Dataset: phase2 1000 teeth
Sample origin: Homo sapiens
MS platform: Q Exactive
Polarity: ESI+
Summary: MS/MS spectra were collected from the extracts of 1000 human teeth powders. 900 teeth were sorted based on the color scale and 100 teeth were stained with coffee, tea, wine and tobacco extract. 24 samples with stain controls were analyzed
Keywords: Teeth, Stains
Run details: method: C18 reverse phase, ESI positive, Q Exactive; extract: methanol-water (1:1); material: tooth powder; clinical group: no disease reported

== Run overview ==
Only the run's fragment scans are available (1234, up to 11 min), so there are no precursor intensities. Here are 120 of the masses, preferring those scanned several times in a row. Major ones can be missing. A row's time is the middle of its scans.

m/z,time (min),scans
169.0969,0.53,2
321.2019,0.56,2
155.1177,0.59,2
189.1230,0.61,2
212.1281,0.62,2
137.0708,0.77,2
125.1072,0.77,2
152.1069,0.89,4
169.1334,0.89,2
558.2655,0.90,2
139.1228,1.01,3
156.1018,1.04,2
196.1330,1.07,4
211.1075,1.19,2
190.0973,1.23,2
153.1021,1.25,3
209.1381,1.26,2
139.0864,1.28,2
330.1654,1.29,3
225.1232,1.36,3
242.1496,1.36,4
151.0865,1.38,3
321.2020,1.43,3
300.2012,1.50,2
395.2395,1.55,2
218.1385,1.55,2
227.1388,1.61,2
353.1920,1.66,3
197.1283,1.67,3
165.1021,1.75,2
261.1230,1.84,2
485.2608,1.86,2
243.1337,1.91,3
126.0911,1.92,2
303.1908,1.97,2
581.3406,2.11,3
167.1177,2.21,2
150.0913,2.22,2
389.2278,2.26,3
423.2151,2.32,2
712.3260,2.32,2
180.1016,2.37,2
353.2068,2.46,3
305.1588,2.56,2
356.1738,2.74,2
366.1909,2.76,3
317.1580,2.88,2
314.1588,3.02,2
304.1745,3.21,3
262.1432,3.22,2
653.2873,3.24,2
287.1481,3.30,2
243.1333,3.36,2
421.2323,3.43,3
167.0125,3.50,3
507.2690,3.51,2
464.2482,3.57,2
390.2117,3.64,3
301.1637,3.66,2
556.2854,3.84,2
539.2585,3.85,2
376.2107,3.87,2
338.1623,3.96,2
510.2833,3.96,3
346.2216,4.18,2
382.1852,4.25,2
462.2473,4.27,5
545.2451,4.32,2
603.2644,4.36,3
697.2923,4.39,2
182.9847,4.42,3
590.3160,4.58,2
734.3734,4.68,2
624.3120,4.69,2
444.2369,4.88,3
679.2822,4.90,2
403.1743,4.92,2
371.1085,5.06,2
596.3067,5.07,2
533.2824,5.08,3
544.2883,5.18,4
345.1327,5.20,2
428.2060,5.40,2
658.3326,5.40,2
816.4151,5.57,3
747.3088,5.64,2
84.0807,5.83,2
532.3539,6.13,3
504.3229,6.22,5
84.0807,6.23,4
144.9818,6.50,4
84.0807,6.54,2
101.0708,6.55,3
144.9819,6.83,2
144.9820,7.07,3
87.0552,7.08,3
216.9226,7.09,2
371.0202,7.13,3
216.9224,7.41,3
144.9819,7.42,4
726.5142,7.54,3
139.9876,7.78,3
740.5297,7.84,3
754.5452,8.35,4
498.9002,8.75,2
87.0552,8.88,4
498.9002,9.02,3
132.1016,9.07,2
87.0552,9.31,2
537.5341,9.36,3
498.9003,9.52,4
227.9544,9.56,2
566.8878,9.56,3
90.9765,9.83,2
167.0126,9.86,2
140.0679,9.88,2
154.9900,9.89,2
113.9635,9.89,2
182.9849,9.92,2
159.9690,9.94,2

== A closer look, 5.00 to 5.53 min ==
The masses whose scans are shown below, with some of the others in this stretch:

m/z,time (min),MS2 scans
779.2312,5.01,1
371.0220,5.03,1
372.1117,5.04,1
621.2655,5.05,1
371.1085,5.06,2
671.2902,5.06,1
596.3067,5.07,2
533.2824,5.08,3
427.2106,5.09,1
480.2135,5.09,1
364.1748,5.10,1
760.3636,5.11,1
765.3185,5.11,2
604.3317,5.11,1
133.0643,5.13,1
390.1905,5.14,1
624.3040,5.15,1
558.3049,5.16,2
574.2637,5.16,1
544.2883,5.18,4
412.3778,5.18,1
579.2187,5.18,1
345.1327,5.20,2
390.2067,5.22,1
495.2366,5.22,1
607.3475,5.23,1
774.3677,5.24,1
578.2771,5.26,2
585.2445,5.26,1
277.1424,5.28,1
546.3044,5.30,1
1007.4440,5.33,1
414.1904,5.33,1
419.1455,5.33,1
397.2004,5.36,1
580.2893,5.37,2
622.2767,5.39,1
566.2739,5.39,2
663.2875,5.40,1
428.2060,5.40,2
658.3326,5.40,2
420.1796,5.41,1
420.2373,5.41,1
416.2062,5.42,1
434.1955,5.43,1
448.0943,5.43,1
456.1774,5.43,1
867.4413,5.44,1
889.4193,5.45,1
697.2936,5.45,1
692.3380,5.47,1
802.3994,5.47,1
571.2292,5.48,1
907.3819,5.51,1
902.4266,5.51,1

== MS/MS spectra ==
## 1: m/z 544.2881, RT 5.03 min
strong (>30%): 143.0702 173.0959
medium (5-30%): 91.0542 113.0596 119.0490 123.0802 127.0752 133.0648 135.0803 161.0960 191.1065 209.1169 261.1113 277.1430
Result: Ion C30H42NO8+, likely [M+NH4]+ of C30H38O8; structure open. Confidence 0.89. Class: Benzene and substituted derivatives. This scan alone may not settle the call.
Peak assignments: 277.1430: C16H21O4+ | 261.1113: C15H17O4+ | 209.1169: C12H17O3+ | 191.1065: C12H15O2+ | 173.0959: C12H13O+ | 161.0960: C11H13O+ | 143.0702: C7H11O3+ | 135.0803: C9H11O+ | 133.0648: C9H9O+ | 127.0752: C7H11O2+ | 123.0802: C8H11O+ | 119.0490: C8H7O+ | 113.0596: C6H9O2+ | 91.0542: C7H7+
Chance of each structure for C30H38O8 [M+NH4]+: C=C(C)C(=O)OCC(O)COc1ccc(C(C)(C)c2ccc(OCC(O)COC(=O)C(=C)CC)cc2)cc1 (in silico), p=0.10 | other, p=0.90

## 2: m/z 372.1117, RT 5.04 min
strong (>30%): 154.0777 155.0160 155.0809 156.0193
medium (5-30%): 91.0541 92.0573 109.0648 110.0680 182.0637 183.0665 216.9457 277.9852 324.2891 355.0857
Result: Ion C16H23N2O4S2+, likely [M+NH4]+ of C16H19NO4S2; structure open. Confidence 0.79. Class: Benzene and substituted derivatives. The selected precursor is its M+1 isotope peak.

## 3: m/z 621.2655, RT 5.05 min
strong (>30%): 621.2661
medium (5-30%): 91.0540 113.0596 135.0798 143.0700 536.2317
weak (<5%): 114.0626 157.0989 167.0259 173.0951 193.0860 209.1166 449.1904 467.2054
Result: Tentative composition C33H42NaO10+. Confidence 0.64.
Peak assignments: 621.2661: C33H42NaO10+ (precursor) | 449.1904: C25H30NaO6+ | 209.1166: C12H17O3+ | 193.0860: C11H13O3+ | 173.0951: C12H13O+ | 143.0700: C7H11O3+ | 135.0798: C9H11O+ | 113.0596: C6H9O2+ | 91.0540: C7H7+

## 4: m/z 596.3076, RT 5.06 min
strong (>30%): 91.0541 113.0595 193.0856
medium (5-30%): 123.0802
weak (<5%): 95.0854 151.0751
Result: Tentative composition C25H51NNaO11S+. This ion alone may not settle the call. Confidence 0.84.
Peak assignments: 193.0856: C11H13O3+ | 151.0751: C9H11O2+ | 123.0802: C8H11O+ | 113.0595: C6H9O2+ | 91.0541: C7H7+

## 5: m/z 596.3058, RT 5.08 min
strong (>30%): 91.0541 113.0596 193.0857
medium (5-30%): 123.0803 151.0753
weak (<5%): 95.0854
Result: Tentative composition C25H51NNaO11S+. This ion alone may not settle the call. Confidence 0.85.
Peak assignments: 193.0857: C11H13O3+ | 151.0753: C9H11O2+ | 123.0803: C8H11O+ | 113.0596: C6H9O2+ | 91.0541: C7H7+

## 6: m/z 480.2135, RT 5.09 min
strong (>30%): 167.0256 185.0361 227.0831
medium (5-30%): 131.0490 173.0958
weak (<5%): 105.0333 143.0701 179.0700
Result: Ion C25H35ClNO6+, likely [M+NH4]+ of C25H31ClO6; structure open. Confidence 0.94. Class: Benzene and substituted derivatives.
Peak assignments: 227.0831: C12H16ClO2+ | 185.0361: C9H10ClO2+ | 173.0958: C12H13O+ | 167.0256: C9H8ClO+ | 143.0701: C7H11O3+ | 131.0490: C9H7O+ | 105.0333: C7H5O+
Chance of each structure for C25H31ClO6 [M+NH4]+: C=C(C)C(=O)OCC(O)COc1ccc(C(C)(C)c2ccc(OCC(O)CCl)cc2)cc1 (in silico), p=0.22 | other, p=0.78

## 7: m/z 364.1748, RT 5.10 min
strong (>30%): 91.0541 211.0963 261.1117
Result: Tentative composition C19H26NO6+. Confidence 0.64.
Peak assignments: 261.1117: C15H17O4+ | 211.0963: C11H15O4+ | 91.0541: C7H7+

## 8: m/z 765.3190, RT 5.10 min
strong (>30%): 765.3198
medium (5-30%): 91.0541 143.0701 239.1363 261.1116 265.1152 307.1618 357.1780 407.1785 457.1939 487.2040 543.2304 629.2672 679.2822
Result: Small ions: 91.0541 C7H7+. Possible markers: 91.0541 (benzyl or tropylium).

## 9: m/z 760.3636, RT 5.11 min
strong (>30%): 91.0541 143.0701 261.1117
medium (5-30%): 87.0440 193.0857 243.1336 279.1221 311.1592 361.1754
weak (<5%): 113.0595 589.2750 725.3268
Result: Small ions: 91.0541 C7H7+, 87.0440 C4H7O2+. Possible markers: 91.0541 (benzyl or tropylium).

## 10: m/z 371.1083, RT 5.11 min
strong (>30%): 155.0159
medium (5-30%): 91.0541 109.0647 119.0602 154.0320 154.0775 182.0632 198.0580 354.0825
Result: Ion C16H23N2O4S2+, likely [M+NH4]+ of C16H19NO4S2; structure open. Confidence 0.96. Class: Benzene and substituted derivatives.
Peak assignments: 354.0825: C16H20NO4S2+ loss of NH3 | 198.0580: C9H12NO2S+ | 182.0632: C9H12NOS+ | 155.0159: C7H7O2S+ | 154.0320: C7H8NOS+ | 119.0602: C7H7N2+ | 109.0647: C7H9O+ | 91.0541: C7H7+
Chance of each structure for C16H19NO4S2 [M+NH4]+: CCN(S(=O)(=O)c1ccc(C)cc1)S(=O)(=O)c1ccc(C)cc1, p=0.49 | CCN(S(=O)(=O)c1ccccc1C)S(=O)(=O)c1ccccc1C, p=0.10 | other, p=0.41

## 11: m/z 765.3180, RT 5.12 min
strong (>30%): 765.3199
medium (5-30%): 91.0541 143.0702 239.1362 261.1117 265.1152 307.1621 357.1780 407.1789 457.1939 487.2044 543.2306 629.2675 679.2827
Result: Small ions: 91.0541 C7H7+. Possible markers: 91.0541 (benzyl or tropylium).

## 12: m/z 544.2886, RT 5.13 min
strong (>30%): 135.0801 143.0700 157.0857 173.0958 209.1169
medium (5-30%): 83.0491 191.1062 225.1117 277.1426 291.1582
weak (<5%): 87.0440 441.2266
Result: Ion C30H42NO8+, likely [M+NH4]+ of C30H38O8; structure open. Confidence 1.00. Class: Benzene and substituted derivatives.
Peak assignments: 291.1582: C17H23O4+ | 277.1426: C16H21O4+ | 225.1117: C12H17O4+ | 209.1169: C12H17O3+ | 191.1062: C12H15O2+ | 173.0958: C12H13O+ | 157.0857: C8H13O3+ | 143.0700: C7H11O3+ | 135.0801: C9H11O+ | 83.0491: C5H7O+
Chance of each structure for C30H38O8 [M+NH4]+: C=C(C)C(=O)OCC(O)COc1ccc(C(C)(C)c2ccc(OCC(O)COC(=O)C(=C)CC)cc2)cc1 (in silico), p=0.13 | other, p=0.87

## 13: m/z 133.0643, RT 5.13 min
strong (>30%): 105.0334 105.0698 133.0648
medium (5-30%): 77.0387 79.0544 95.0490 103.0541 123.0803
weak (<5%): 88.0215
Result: The ion is C9H9O+. Confidence 1.00.
Peak assignments: 133.0648: C9H9O+ (precursor) | 105.0698: C8H9+ loss of CO | 105.0334: C7H5O+ loss of C2H4 | 103.0541: C8H7+ loss of CH2O | 95.0490: C6H7O+ loss of C3H2 | 79.0544: C6H7+ loss of C3H2O | 77.0387: C6H5+ loss of C3H4O

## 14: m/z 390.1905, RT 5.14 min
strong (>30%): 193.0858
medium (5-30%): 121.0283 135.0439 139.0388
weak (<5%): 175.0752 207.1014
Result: Ion C21H28NO6+, likely [M+NH4]+ of C21H24O6; structure open. Confidence 0.73.
Peak assignments: 207.1014: C12H15O3+ | 193.0858: C11H13O3+ | 139.0388: C7H7O3+ | 135.0439: C8H7O2+ | 121.0283: C7H5O2+

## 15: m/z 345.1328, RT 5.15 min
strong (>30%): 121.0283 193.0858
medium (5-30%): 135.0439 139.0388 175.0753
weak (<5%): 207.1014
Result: Ion C19H21O6+, likely [M+H]+ of C19H20O6; structure open. Confidence 0.73.
Peak assignments: 207.1014: C12H15O3+ | 193.0858: C11H13O3+ | 175.0753: C11H11O2+ | 139.0388: C7H7O3+ | 135.0439: C8H7O2+ | 121.0283: C7H5O2+

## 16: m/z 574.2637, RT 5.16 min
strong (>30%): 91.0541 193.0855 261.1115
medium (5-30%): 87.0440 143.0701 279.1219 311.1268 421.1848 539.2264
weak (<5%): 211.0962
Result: Tentative formulas, best first: C30H40NO10+ 0.27. Small ions: 91.0541 C7H7+, 87.0440 C4H7O2+. Possible markers: 91.0541 (benzyl or tropylium).

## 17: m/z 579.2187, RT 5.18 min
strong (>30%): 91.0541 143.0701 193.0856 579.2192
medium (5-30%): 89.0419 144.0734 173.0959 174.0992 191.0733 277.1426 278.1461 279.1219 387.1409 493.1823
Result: Small ions: 91.0541 C7H7+. Possible markers: 91.0541 (benzyl or tropylium).

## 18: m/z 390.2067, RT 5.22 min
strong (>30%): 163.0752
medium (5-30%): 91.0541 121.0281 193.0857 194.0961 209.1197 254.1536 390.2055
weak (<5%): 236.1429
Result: Ion C25H28NO3+, likely [M+H]+ of C25H27NO3; structure open. Confidence 0.71. Class: Benzene and substituted derivatives.
Peak assignments: 390.2055: C25H28NO3+ (precursor) | 254.1536: C17H20NO+ | 236.1429: C17H18N+ | 194.0961: C14H12N+ | 193.0857: C11H13O3+ | 163.0752: C10H11O2+ | 121.0281: C7H5O2+ | 91.0541: C7H7+
Chance of each structure for C25H27NO3 [M+H]+: N-[2-(3-phenylpropoxy)phenyl]-4-propoxybenzamide, CCCOc1ccc(C(=O)Nc2ccccc2OCCCc2ccccc2)cc1, p=0.17 | N-[2-(3-phenylpropoxy)phenyl]-3-propoxybenzamide, CCCOc1cccc(C(=O)Nc2ccccc2OCCCc2ccccc2)c1, p=0.12 | N-[3-(3-phenylpropoxy)phenyl]-3-propoxybenzamide, CCCOc1cccc(C(=O)Nc2cccc(OCCCc3ccccc3)c2)c1, p=0.07 | N-[2-(3-phenylpropoxy)phenyl]-4-propan-2-yloxybenzamide, CC(C)Oc1ccc(C(=O)Nc2ccccc2OCCCc2ccccc2)cc1, p=0.06 | N-[3-(3-phenylpropoxy)phenyl]-4-propoxybenzamide, CCCOc1ccc(C(=O)Nc2cccc(OCCCc3ccccc3)c2)cc1, p=0.05 | other, p=0.53

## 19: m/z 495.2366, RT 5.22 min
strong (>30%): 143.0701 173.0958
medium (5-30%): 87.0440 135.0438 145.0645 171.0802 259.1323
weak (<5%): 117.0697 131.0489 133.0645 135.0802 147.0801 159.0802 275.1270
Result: The ion is C29H35O7+. Confidence 1.00. Class: Benzene and substituted derivatives.
Peak assignments: 259.1323: C16H19O3+ | 173.0958: C12H13O+ | 171.0802: C12H11O+ | 145.0645: C10H9O+ | 143.0701: C7H11O3+ | 135.0438: C8H7O2+ | 87.0440: C4H7O2+

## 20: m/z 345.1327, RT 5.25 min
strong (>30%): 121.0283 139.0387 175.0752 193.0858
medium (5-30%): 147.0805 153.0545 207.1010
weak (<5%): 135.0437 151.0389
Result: Ion C19H21O6+, likely [M+H]+ of C19H20O6; structure open. Confidence 0.73.
Peak assignments: 207.1010: C12H15O3+ | 193.0858: C11H13O3+ | 175.0752: C11H11O2+ | 153.0545: C8H9O3+ | 151.0389: C8H7O3+ | 147.0805: C10H11O+ | 139.0387: C7H7O3+ | 135.0437: C8H7O2+ | 121.0283: C7H5O2+

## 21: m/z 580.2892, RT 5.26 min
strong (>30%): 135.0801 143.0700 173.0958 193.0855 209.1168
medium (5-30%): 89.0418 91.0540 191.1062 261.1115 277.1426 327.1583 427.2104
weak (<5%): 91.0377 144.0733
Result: The ion is C31H43NNaO8+. This ion alone may not settle the call. Confidence 0.96.
Peak assignments: 261.1115: C15H17O4+ | 209.1168: C12H17O3+ | 193.0855: C11H13O3+ | 191.1062: C12H15O2+ | 173.0958: C12H13O+ | 143.0700: C7H11O3+ | 135.0801: C9H11O+ | 91.0540: C7H7+

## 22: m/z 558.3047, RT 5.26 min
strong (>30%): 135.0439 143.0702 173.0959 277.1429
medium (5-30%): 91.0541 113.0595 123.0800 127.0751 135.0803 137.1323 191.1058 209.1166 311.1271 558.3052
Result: Ion C31H44NO8+, likely [M+NH4]+ of C31H40O8; structure open. Confidence 0.95. Class: Benzene and substituted derivatives.
Peak assignments: 558.3052: C31H44NO8+ (precursor) | 311.1271: C19H19O4+ | 277.1429: C16H21O4+ | 209.1166: C12H17O3+ | 191.1058: C12H15O2+ | 173.0959: C12H13O+ | 143.0702: C7H11O3+ | 137.1323: C10H17+ | 135.0803: C9H11O+ | 135.0439: C8H7O2+ | 127.0751: C7H11O2+ | 123.0800: C8H11O+ | 113.0595: C6H9O2+ | 91.0541: C7H7+
Chance of each structure for C31H40O8 [M+NH4]+: C=C(C)C(=O)OCC(O)COc1ccc(C(C)(C)c2ccc(OCC(COC(=O)C(=C)C)OCC)cc2)cc1 (in silico), p=0.16 | C=C(C)C(=O)OCC(O)COc1c(C)cc(Cc2cc(C)c(OCC(O)COC(=O)C(=C)C)c(C)c2)cc1C, p=0.07 | other, p=0.77

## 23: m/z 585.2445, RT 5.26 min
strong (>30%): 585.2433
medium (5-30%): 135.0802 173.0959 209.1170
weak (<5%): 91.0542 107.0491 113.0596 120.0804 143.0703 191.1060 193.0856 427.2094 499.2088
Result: Tentative formulas, best first: C33H38NaO8+ 0.13. Small ions: 91.0542 C7H7+.

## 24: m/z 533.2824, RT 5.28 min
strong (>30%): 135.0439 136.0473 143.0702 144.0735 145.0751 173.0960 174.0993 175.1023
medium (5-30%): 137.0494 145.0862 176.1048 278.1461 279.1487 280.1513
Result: Small ions: 145.0862 C7H13O3+.

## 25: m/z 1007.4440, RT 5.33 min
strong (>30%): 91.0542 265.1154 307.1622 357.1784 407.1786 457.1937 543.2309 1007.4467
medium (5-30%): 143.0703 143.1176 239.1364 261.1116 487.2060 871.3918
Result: Small ions: 91.0542 C7H7+. Possible markers: 91.0542 (benzyl or tropylium).

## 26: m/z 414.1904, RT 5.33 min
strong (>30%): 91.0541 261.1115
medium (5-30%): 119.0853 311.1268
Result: The ion is C23H28NO6+. Confidence 0.96.
Peak assignments: 311.1268: C19H19O4+ | 261.1115: C15H17O4+ | 119.0853: C9H11+ | 91.0541: C7H7+

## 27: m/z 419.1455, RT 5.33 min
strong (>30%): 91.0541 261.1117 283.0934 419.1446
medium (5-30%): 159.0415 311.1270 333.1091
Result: The ion is C23H24NaO6+. This ion alone may not settle the call. Confidence 0.95.
Peak assignments: 419.1446: C23H24NaO6+ (precursor) | 333.1091: C19H18NaO4+ loss of C4H6O2 | 283.0934: C15H16NaO4+ | 261.1117: C15H17O4+ | 159.0415: C8H8NaO2+ | 91.0541: C7H7+

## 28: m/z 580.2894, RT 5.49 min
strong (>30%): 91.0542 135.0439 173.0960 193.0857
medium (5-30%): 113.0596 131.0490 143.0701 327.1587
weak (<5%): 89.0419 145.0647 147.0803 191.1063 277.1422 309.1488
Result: Tentative composition C33H42NO8+. Confidence 0.58.
Peak assignments: 327.1587: C20H23O4+ | 309.1488: C20H21O3+ | 277.1422: C16H21O4+ | 193.0857: C11H13O3+ | 173.0960: C12H13O+ | 147.0803: C10H11O+ | 145.0647: C10H9O+ | 143.0701: C7H11O3+ | 135.0439: C8H7O2+ | 131.0490: C9H7O+ | 113.0596: C6H9O2+ | 91.0542: C7H7+

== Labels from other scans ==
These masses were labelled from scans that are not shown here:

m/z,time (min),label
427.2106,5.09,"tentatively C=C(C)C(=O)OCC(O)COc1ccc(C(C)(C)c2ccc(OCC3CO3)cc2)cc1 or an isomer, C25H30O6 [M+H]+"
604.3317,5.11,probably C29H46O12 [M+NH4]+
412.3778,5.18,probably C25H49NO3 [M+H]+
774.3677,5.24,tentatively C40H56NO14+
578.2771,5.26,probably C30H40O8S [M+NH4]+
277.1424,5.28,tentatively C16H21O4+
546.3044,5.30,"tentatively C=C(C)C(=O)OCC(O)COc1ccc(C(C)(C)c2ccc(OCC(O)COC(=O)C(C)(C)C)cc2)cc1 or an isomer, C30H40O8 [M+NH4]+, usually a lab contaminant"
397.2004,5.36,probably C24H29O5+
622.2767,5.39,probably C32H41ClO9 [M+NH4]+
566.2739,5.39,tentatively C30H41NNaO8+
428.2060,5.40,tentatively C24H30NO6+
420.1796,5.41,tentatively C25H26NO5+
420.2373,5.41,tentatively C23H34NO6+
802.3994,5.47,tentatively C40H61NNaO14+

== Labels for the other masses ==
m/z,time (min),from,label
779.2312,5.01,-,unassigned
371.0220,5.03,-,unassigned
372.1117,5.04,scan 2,perhaps an isotope peak of C16H23N2O4S2+
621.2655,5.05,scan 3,tentatively C33H42NaO10+
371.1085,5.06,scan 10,probably C16H19NO4S2 [M+NH4]+
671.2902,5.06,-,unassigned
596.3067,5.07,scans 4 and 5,tentatively C25H51NNaO11S+
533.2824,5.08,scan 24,unassigned
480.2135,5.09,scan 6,probably C25H31ClO6 [M+NH4]+
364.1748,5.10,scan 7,tentatively C19H26NO6+
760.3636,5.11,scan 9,unassigned
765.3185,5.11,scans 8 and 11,unassigned
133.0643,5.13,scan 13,C9H9O+
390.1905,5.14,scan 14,probably C21H24O6 [M+NH4]+
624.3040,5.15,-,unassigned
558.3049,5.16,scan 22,probably C31H40O8 [M+NH4]+
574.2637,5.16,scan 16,unassigned
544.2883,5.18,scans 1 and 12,probably C30H38O8 [M+NH4]+
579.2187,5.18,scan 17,unassigned
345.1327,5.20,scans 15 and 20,probably C19H20O6 [M+H]+
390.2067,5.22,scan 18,probably C25H27NO3 [M+H]+
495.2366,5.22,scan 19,C29H35O7+
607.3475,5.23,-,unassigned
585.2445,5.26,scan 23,unassigned
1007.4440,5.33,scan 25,unassigned
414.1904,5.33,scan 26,C23H28NO6+
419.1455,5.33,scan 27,probably C23H24NaO6+
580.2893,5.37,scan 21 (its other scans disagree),probably C31H43NNaO8+
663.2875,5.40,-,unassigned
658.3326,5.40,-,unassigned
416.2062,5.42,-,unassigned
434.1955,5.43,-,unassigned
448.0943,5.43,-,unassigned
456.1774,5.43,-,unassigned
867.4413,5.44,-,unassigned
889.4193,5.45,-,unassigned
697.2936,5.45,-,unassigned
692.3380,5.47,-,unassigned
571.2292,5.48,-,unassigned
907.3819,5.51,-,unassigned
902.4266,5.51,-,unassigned